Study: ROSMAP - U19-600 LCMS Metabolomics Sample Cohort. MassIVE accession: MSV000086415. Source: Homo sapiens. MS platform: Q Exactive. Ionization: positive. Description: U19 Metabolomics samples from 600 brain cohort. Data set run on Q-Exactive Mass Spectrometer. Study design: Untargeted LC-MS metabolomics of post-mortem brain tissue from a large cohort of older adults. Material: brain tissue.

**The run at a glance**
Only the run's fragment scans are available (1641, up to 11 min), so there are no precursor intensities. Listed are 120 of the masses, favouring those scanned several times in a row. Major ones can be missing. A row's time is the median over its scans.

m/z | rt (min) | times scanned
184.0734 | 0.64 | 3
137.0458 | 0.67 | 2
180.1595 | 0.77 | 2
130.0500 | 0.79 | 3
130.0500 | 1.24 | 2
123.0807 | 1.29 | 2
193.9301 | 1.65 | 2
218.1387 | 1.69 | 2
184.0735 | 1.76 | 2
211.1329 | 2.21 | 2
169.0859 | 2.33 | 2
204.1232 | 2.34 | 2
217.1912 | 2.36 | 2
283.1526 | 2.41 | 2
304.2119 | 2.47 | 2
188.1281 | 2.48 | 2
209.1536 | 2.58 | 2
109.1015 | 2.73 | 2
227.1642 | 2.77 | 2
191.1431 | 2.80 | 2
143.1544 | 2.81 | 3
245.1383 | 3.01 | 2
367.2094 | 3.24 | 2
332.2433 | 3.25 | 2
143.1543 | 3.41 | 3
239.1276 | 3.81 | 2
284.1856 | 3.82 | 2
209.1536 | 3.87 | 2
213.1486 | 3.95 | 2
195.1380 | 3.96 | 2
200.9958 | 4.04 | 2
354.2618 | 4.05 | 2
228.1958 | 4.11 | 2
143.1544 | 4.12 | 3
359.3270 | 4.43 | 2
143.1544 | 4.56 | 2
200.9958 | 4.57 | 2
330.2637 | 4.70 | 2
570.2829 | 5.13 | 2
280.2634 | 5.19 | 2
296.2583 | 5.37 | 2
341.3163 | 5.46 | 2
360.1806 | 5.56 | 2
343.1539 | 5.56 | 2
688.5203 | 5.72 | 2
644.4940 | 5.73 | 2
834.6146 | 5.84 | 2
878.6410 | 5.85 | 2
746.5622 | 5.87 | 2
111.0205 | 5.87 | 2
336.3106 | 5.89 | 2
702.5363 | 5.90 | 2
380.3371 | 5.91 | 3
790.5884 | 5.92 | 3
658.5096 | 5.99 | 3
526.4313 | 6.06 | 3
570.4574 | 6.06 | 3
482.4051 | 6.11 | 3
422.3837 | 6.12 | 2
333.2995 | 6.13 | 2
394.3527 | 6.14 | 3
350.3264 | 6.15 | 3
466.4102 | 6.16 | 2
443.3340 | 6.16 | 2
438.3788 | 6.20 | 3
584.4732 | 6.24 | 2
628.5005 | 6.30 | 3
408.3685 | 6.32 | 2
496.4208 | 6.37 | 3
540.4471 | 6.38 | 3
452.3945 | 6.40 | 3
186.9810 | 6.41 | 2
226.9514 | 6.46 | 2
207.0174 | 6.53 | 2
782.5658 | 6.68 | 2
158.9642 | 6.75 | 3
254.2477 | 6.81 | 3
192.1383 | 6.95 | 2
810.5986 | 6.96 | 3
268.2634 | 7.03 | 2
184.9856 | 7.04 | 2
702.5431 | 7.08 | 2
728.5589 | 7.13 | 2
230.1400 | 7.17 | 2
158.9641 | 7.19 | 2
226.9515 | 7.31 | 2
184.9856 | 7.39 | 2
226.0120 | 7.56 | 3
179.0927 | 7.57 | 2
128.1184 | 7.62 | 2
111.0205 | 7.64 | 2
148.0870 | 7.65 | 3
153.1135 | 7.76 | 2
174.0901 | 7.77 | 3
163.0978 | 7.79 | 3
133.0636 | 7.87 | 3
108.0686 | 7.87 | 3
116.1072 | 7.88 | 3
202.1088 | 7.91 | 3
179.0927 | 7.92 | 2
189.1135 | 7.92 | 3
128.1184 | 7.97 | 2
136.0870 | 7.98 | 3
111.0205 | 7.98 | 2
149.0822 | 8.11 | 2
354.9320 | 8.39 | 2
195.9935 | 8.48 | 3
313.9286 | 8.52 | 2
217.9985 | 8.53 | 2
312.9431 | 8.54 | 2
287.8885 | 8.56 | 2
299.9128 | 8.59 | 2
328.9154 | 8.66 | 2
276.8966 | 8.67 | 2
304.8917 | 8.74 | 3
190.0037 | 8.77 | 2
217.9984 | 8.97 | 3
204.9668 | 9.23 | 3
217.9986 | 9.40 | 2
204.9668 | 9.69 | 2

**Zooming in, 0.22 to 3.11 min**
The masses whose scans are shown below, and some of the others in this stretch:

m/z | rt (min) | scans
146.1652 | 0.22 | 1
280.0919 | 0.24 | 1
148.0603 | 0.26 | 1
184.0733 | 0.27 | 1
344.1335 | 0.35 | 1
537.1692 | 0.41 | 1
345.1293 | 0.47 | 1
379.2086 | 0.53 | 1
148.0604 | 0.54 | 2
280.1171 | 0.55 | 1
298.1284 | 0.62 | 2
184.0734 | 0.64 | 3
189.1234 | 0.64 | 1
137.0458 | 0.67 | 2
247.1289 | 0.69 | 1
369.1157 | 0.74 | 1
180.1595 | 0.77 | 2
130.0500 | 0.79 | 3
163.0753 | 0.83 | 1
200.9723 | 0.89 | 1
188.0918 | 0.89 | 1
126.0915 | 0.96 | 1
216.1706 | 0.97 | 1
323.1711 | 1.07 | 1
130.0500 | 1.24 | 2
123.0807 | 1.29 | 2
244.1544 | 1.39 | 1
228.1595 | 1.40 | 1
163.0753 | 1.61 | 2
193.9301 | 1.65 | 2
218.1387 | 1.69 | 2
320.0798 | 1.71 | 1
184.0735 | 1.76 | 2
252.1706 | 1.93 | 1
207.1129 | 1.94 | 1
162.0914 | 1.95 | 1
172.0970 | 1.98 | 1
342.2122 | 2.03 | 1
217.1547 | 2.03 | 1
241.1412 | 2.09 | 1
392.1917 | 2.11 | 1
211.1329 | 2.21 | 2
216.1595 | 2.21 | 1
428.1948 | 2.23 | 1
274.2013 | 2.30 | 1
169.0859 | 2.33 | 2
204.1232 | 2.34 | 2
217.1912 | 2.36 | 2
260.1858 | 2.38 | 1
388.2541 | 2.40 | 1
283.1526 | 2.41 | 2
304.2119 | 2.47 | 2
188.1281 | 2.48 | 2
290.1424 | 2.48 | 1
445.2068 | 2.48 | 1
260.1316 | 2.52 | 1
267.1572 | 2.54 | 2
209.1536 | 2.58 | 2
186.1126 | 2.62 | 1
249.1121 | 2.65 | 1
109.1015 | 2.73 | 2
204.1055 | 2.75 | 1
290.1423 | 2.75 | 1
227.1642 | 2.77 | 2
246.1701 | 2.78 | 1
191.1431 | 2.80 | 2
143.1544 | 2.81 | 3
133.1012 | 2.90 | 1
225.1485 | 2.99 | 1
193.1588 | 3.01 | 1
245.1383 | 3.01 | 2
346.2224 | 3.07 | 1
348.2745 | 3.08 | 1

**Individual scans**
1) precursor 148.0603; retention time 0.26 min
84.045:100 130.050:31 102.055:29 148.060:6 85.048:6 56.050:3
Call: Level 2: glutamic acid | C5H9NO4 | [M+H]+ | NC(CCC(=O)O)C(=O)O. (Carboxylic acids and derivatives).
Peak assignments: 56.050: C3H6N+ (C2H4O4 lost); 84.045: C4H6NO+ (CH2O2 + H2O lost); 102.055: C4H8NO2+ (CH2O2 lost); 130.050: C5H8NO3+ (H2O lost); 148.060: C5H10NO4+ precursor

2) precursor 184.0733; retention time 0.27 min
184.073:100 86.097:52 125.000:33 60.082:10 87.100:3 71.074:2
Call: [M]+ of Phosphocholine (C5H15NO4P); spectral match. C[N+](C)(C)CCOP(=O)(O)O. Belongs to Organic nitrogen compounds / Organonitrogen compounds.
Peak assignments: 60.082: C3H10N+ protonated trimethylamine; 86.097: C5H12N+ (H3PO4 lost); 125.000: C2H6O4P+ (C3H9N lost); 184.073: C5H15NO4P+ precursor

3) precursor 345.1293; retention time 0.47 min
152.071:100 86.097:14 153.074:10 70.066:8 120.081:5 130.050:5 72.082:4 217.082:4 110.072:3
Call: Tentatively Acetaminophen glucuronide, CC(=O)Nc1ccc(OC2OC(C(=O)O)C(O)C(O)C2O)cc1 or a related isomer (C14H17NO8, [M+NH4]+). Class: Organooxygen compounds.
Peak assignments: 70.066: C4H8N+; 86.097: C5H12N+; 120.081: C8H10N+; 130.050: C5H8NO3+; 152.071: C8H10NO2+ (C6H11NO6 lost)

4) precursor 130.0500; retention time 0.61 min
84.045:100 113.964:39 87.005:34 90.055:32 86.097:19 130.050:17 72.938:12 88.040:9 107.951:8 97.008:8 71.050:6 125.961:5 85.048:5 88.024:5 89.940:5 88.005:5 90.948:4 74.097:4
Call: Composition C5H8NO3+; not identified further. May be an in-source fragment.
Peak assignments: 71.050: C4H7O+ (CHNO2 lost); 84.045: C4H6NO+ (CH2O2 lost); 88.040: C3H6NO2+ (C2H2O lost); 130.050: C5H8NO3+ precursor

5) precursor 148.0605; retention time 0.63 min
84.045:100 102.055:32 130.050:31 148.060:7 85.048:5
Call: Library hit: glutamic acid; C5H9NO4; [M+H]+; C(CC(=O)O)C(N)C(=O)O. A positional isomer or stereoisomer could give the same spectrum. Compound class: Organic acids and derivatives / Carboxylic acids and derivatives.
Peak assignments: 84.045: C4H6NO+ (CH2O2 + H2O lost); 102.055: C4H8NO2+ (CH2O2 lost); 130.050: C5H8NO3+ (H2O lost); 148.060: C5H10NO4+ precursor

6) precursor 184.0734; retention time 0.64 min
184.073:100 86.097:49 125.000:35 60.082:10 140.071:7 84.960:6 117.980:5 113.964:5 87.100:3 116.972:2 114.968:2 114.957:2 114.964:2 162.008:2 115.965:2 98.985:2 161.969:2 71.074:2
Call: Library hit: Phosphocholine; C5H14NO4P; [M+H]+; C[N+](C)(C)CCOP(=O)([O-])O. Compound class: Organic nitrogen compounds / Organonitrogen compounds.
Peak assignments: 60.082: C3H10N+ protonated trimethylamine; 86.097: C5H12N+ (H3PO4 lost); 98.985: H4O4P+ (C5H11N lost); 125.000: C2H6O4P+ (C3H9N lost); 184.073: C5H15NO4P+ precursor

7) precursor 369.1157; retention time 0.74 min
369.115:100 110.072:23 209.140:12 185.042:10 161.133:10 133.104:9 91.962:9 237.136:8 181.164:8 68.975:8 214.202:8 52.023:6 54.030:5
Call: Composition C15H22NaO9+; not identified further. A better scan would help confirm this.

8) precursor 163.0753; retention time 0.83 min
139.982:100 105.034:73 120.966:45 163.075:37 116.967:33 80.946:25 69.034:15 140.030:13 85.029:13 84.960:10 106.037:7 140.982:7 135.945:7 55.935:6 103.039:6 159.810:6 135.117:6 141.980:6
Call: Composition C10H11O2+; not identified further. A better scan would help confirm this. Much of the strong signal is not assigned to this ion.

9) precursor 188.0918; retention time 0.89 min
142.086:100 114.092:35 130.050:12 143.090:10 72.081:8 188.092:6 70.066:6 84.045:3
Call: Ion C8H14NO4+, likely [M+H]+ of C8H13NO4; structure open. Class: Carboxylic acids and derivatives.
Peak assignments: 70.066: C4H8N+ (C4H6O4 lost); 72.081: C4H10N+ (C4H4O4 lost); 114.092: C6H12NO+ (C2H2O3 lost); 130.050: C5H8NO3+ (C3H6O lost); 142.086: C7H12NO2+ (CH2O2 lost); 188.092: C8H14NO4+ precursor

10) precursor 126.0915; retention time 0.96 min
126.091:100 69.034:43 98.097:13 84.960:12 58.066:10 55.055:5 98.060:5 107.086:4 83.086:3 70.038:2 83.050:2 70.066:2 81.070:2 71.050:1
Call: Composition C7H12NO+; not identified further.
Peak assignments: 55.055: C4H7+ (C3H5NO lost); 58.066: C3H8N+ (C4H4O lost); 69.034: C4H5O+ (C3H7N lost); 83.050: C5H7O+ (C2H5N lost); 83.086: C6H11+ (HNCO lost); 98.060: C5H8NO+ (C2H4 lost); 98.097: C6H12N+ (CO lost); 126.091: C7H12NO+ precursor

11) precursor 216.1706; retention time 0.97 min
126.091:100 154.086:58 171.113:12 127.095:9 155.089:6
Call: Composition C10H22N3O2+; not identified further.
Peak assignments: 126.091: C7H12NO+ (C3H10N2O lost); 171.113: C8H15N2O2+ (C2H7N lost)

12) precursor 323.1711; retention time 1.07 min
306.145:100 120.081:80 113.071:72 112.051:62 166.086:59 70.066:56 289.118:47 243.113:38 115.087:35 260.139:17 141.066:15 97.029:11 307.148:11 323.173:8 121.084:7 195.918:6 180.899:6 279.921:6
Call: Ion C15H23N4O4+, likely [M+H]+ of C15H22N4O4; structure open. Class: Carboxylic acids and derivatives.
Peak assignments: 70.066: C4H8N+; 97.029: C5H5O2+; 112.051: C4H6N3O+; 113.071: C5H9N2O+; 115.087: C5H11N2O+; 120.081: C8H10N+; 141.066: C6H9N2O2+ (C9H14N2O2 lost); 166.086: C9H12NO2+ (C6H11N3O2 lost); 243.113: C14H15N2O2+; 260.139: C14H18N3O2+ (CH5NO2 lost); 306.145: C15H20N3O4+ (NH3 lost); 323.173: C15H23N4O4+ precursor
Ranked candidates for C15H22N4O4 [M+H]+: NC(=O)NCCCC(N)C(=O)NC(Cc1ccccc1)C(=O)O (in silico): 0.21; none of these: 0.79

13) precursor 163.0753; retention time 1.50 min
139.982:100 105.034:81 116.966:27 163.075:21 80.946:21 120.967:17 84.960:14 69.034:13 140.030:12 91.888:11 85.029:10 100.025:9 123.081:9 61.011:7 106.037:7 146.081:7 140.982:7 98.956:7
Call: Composition C10H11O2+; not identified further. A better scan would help confirm this. Much of the strong signal is not assigned to this ion.

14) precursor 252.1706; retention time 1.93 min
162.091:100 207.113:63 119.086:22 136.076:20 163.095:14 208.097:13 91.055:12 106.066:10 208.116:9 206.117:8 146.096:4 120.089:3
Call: Ion formula probably C13H22N3O2+. Another ion of the same compound would help confirm this.
Peak assignments: 91.055: C7H7+ (C6H15N3O2 lost); 106.066: C7H8N+ (C6H14N2O2 lost); 119.086: C9H11+ (C4H11N3O2 lost); 136.076: C8H10NO+ (C5H12N2O lost); 162.091: C10H12NO+ (C3H10N2O lost); 206.117: C12H16NO2+ (CH6N2 lost); 207.113: C11H15N2O2+ (C2H7N lost)

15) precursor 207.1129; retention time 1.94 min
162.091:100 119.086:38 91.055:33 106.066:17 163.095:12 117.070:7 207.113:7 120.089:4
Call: [M+H]+, C11H14N2O2, CCC(C(N)=O)(C(N)=O)c1ccccc1, Phenylethylmalonamide [level 2] Isomers are not excluded. (Benzenoids > Benzene and substituted derivatives).
Peak assignments: 91.055: C7H7+ (C4H8N2O2 lost); 106.066: C7H8N+ (C4H7NO2 lost); 117.070: C9H9+ (C2H6N2O2 lost); 119.086: C9H11+ (C2H4N2O2 lost); 162.091: C10H12NO+ (CH3NO lost); 207.113: C11H15N2O2+ precursor

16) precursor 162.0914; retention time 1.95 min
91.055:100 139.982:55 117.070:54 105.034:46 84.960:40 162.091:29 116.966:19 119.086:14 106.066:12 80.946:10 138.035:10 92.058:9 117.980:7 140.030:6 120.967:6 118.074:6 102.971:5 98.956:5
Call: Composition C10H12NO+; not identified further. May be an in-source fragment.
Peak assignments: 91.055: C7H7+ (C3H5NO lost); 105.034: C7H5O+ (C3H7N lost); 106.066: C7H8N+ (C3H4O lost); 117.070: C9H9+ (CH3NO lost); 119.086: C9H11+ (HNCO lost); 162.091: C10H12NO+ precursor

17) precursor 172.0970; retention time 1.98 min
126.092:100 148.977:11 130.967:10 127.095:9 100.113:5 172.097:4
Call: Ion C8H14NO3+, likely [M+H]+ of C8H13NO3; structure open.
Peak assignments: 100.113: C6H14N+ (C2O3 lost); 126.092: C7H12NO+ (CH2O2 lost); 172.097: C8H14NO3+ precursor

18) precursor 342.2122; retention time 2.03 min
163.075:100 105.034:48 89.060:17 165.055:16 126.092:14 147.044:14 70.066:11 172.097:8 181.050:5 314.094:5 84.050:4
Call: Ion C14H32NO8+, likely [M+NH4]+ of C14H28O8; structure open. A better scan would help confirm this.
Peak assignments: 89.060: C4H9O2+; 105.034: C7H5O+; 147.044: C9H7O2+; 163.075: C10H11O2+; 165.055: C9H9O3+; 172.097: C8H14NO3+; 181.050: C9H9O4+

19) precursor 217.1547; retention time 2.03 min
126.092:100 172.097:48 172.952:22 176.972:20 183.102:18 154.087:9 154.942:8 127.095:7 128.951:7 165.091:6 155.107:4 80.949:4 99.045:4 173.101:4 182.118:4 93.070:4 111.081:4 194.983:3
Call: Ion C10H21N2O3+, likely [M+NH4]+ of C10H17NO3; structure open.
Peak assignments: 126.092: C7H12NO+ (C3H9NO2 lost); 154.087: C8H12NO2+; 155.107: C9H15O2+ (CH6N2O lost); 172.097: C8H14NO3+ (C2H7N lost)

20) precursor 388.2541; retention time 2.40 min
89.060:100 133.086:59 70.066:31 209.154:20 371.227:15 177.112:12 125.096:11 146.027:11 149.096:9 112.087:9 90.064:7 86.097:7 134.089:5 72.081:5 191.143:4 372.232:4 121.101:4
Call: Composition C16H38NO9+; not identified further. Class: Organooxygen compounds.
Peak assignments: 89.060: C4H9O2+; 125.096: C8H13O+; 133.086: C6H13O3+; 149.096: C10H13O+; 177.112: C8H17O4+; 191.143: C13H19O+; 209.154: C13H21O2+

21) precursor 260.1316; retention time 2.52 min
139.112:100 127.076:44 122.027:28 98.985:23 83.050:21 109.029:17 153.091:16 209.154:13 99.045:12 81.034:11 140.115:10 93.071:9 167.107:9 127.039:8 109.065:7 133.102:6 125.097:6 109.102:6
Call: Ion C12H22NO3S+, likely [M+H]+ of C12H21NO3S; structure open. Class: Carboxylic acids and derivatives.
Peak assignments: 81.034: C5H5O+ (C7H17NO2S lost); 83.050: C5H7O+ (C7H15NO2S lost); 93.071: C7H9+ (C5H13NO3S lost); 99.045: C5H7O2+ (C7H15NOS lost); 109.029: C6H5O2+; 109.065: C7H9O+ (C5H13NO2S lost); 109.102: C8H13+ (C4H9NO3S lost); 122.027: C3H8NO2S+ (C9H14O lost); 125.097: C8H13O+ (C4H9NO2S lost); 127.039: C6H7O3+ (C6H15NS lost); 127.076: C7H11O2+ (C5H11NOS lost); 133.102: C10H13+; 139.112: C9H15O+ (C3H7NO2S lost); 153.091: C9H13O2+ (C3H9NOS lost); 167.107: C10H15O2+ (C2H7NOS lost)

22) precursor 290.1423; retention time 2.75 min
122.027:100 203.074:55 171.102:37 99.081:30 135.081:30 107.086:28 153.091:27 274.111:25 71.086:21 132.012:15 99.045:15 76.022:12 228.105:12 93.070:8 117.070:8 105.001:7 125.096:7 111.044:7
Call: Ion C13H24NO4S+, likely [M+H]+ of C13H23NO4S; structure open. Class: Carboxylic acids and derivatives.
Peak assignments: 71.086: C5H11+; 76.022: C2H6NS+; 93.070: C7H9+ (C6H15NO4S lost); 99.045: C5H7O2+ (C8H17NO2S lost); 99.081: C6H11O+ (C7H13NO3S lost); 105.001: C3H5O2S+ (C10H19NO2 lost); 107.086: C8H11+ (C5H13NO4S lost); 111.044: C6H7O2+ (C7H17NO2S lost); 117.070: C9H9+; 122.027: C3H8NO2S+ (C10H16O2 lost); 125.096: C8H13O+ (C5H11NO3S lost); 132.012: C4H6NO2S+ (C9H18O2 lost); 135.081: C9H11O+; 153.091: C9H13O2+ (C4H11NO2S lost); 171.102: C9H15O3+ (C4H9NOS lost); 203.074: C9H15O3S+ (C4H9NO lost); 228.105: C11H18NO2S+ (C2H6O2 lost); 274.111: C12H20NO4S+ (CH4 lost)

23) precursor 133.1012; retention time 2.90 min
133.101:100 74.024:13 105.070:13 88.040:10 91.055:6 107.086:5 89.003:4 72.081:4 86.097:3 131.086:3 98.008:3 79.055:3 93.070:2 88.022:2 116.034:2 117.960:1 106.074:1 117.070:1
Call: Neutral losses: C2H4 to 105.070, C3H6 to 91.055. Small ions: 131.086 C10H11+, 117.070 C9H9+, 107.086 C8H11+, 105.070 C8H9+, 93.070 C7H9+, 91.055 C7H7+, 79.055 C6H7+. Commonly read as 91.055 (benzyl or tropylium), though other structures fit. No formula scored well. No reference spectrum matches.

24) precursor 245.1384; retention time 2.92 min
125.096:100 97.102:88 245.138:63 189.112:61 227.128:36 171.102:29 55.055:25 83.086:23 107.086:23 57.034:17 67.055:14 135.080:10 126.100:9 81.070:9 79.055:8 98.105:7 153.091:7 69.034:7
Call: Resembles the [M+H]+ spectrum of Azelaic acid (O=C(O)CCCCCCCC(=O)O, m/z 189.1121); the precursor differs by +C3H4O. Formula C12H20O5, [M+H]+. Treat the relationship as a lead only.
Peak assignments: 55.055: C4H7+ (C8H14O5 lost); 67.055: C5H7+ (C7H14O5 lost); 69.034: C4H5O+ (C8H16O4 lost); 79.055: C6H7+ (C6H14O5 lost); 81.070: C6H9+ (C6H12O5 lost); 83.086: C6H11+ (C6H10O5 lost); 97.102: C7H13+ (C5H8O5 lost); 107.086: C8H11+ (C4H10O5 lost); 125.096: C8H13O+ (C4H8O4 lost); 135.080: C9H11O+; 153.091: C9H13O2+ (C3H8O3 lost); 171.102: C9H15O3+ (C3H6O2 lost); 189.112: C9H17O4+ (C3H4O lost); 227.128: C12H19O4+ (H2O lost); 245.138: C12H21O5+ precursor

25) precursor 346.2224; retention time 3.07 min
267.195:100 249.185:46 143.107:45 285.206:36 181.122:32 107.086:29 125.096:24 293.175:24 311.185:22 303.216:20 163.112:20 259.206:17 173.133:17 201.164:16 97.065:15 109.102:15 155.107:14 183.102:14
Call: Ion C17H32NO6+, likely [M+NH4]+ of C17H28O6; structure open.
Peak assignments: 97.065: C6H9O+; 107.086: C8H11+; 109.102: C8H13+; 125.096: C8H13O+; 143.107: C8H15O2+; 155.107: C9H15O2+ (C8H17NO4 lost); 163.112: C11H15O+; 173.133: C13H17+; 181.122: C11H17O2+ (C6H15NO4 lost); 183.102: C10H15O3+ (C7H17NO3 lost); 201.164: C15H21+; 249.185: C16H25O2+; 267.195: C16H27O3+ (CH5NO3 lost); 285.206: C16H29O4+ (CH3NO2 lost); 293.175: C17H25O4+ (2 H2O + NH3 lost)

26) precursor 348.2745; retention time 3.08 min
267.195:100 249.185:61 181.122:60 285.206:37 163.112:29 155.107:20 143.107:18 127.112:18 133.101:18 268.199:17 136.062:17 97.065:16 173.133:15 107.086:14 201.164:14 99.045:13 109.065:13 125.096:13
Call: Ion C18H38NO5+, likely [M+NH4]+ of C18H34O5; structure open.
Peak assignments: 97.065: C6H9O+; 99.045: C5H7O2+; 107.086: C8H11+; 109.065: C7H9O+; 125.096: C8H13O+; 127.112: C8H15O+; 133.101: C10H13+; 143.107: C8H15O2+; 155.107: C9H15O2+; 163.112: C11H15O+; 173.133: C13H17+; 181.122: C11H17O2+; 201.164: C15H21+; 249.185: C16H25O2+; 267.195: C16H27O3+; 285.206: C16H29O4+

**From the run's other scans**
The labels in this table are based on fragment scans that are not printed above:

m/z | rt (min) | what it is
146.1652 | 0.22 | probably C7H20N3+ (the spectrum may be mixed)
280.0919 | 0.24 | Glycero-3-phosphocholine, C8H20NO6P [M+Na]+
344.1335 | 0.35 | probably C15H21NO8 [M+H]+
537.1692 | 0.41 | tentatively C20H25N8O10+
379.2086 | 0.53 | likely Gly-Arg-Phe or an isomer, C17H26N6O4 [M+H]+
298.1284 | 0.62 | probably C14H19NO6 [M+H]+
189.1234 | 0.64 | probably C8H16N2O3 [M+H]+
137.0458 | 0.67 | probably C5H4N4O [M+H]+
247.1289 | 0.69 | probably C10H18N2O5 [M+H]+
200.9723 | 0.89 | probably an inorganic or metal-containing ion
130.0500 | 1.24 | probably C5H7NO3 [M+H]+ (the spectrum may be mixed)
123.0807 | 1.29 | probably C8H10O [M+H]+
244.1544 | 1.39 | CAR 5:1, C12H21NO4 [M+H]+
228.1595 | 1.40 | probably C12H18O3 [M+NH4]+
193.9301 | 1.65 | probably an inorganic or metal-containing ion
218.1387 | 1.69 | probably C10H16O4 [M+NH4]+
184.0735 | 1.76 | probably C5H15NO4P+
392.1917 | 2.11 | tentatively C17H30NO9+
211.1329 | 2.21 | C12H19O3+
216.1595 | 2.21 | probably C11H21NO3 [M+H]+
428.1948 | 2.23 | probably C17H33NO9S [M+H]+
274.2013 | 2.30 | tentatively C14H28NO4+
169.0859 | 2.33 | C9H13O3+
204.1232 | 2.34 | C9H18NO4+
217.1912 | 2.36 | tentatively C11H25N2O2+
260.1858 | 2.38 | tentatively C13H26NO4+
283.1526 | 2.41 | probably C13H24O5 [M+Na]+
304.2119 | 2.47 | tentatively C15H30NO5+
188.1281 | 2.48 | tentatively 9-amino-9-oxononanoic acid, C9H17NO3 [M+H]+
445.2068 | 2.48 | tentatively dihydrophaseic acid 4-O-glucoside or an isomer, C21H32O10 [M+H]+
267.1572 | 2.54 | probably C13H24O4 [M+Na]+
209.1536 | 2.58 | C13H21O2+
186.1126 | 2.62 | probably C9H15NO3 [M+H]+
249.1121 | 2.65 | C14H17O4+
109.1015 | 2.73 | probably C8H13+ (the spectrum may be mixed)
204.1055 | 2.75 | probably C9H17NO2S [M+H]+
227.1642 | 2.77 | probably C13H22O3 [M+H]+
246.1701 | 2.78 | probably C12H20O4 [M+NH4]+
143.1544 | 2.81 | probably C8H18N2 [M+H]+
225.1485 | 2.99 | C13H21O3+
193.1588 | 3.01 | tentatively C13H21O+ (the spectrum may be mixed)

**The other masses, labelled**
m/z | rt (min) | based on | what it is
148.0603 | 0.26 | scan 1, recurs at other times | putatively glutamic acid, C5H9NO4 [M+H]+ (perhaps background, or a peak's tail)
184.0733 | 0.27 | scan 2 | putatively Phosphocholine, C5H15NO4P [M]+
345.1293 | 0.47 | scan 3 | tentatively Acetaminophen glucuronide or an isomer, C14H17NO8 [M+NH4]+
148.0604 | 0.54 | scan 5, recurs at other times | putatively glutamic acid, C5H9NO4 [M+H]+ (perhaps background, or a peak's tail)
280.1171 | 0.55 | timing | probably [M+H-H2O]+ of the molecule that gives 298.1284 (C14H19NO6)
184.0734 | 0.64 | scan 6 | putatively Phosphocholine, C5H14NO4P [M+H]+
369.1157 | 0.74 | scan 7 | probably C15H22NaO9+
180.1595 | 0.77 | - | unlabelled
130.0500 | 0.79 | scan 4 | C5H8NO3+
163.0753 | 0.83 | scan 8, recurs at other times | probably C10H11O2+ (the spectrum may be mixed) (perhaps background, or a peak's tail)
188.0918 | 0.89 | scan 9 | probably C8H13NO4 [M+H]+
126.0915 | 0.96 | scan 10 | C7H12NO+
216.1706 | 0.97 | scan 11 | C10H22N3O2+
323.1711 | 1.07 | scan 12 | probably C15H22N4O4 [M+H]+
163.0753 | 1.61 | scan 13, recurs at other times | probably C10H11O2+ (the spectrum may be mixed) (perhaps background, or a peak's tail)
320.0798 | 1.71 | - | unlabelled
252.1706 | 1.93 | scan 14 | tentatively C13H22N3O2+
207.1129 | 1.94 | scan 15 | putatively Phenylethylmalonamide, C11H14N2O2 [M+H]+
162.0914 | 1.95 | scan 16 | C10H12NO+
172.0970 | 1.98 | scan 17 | probably C8H13NO3 [M+H]+
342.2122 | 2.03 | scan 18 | probably C14H28O8 [M+NH4]+
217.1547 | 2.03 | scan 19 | probably C10H17NO3 [M+NH4]+
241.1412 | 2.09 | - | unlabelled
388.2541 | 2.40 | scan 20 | C16H38NO9+
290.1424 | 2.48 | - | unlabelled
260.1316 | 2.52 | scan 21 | probably C12H21NO3S [M+H]+
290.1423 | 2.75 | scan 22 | probably C13H23NO4S [M+H]+
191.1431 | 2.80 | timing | probably [M+H-2H2O]+ of the molecule that gives 227.1642 (C13H22O3)
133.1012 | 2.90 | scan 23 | unlabelled
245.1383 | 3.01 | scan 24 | probably C12H20O5 [M+H]+
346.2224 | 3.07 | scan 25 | probably C17H28O6 [M+NH4]+
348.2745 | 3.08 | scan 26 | probably C18H34O5 [M+NH4]+

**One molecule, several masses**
- At 0.62 min, 2 masses probably come from one molecule, C14H19NO6: 298.1284 [M+H]+ and 280.1171 [M+H-H2O]+.
- At 2.77 min, 2 masses probably come from one molecule, C13H22O3: 227.1642 [M+H]+ and 191.1431 [M+H-2H2O]+.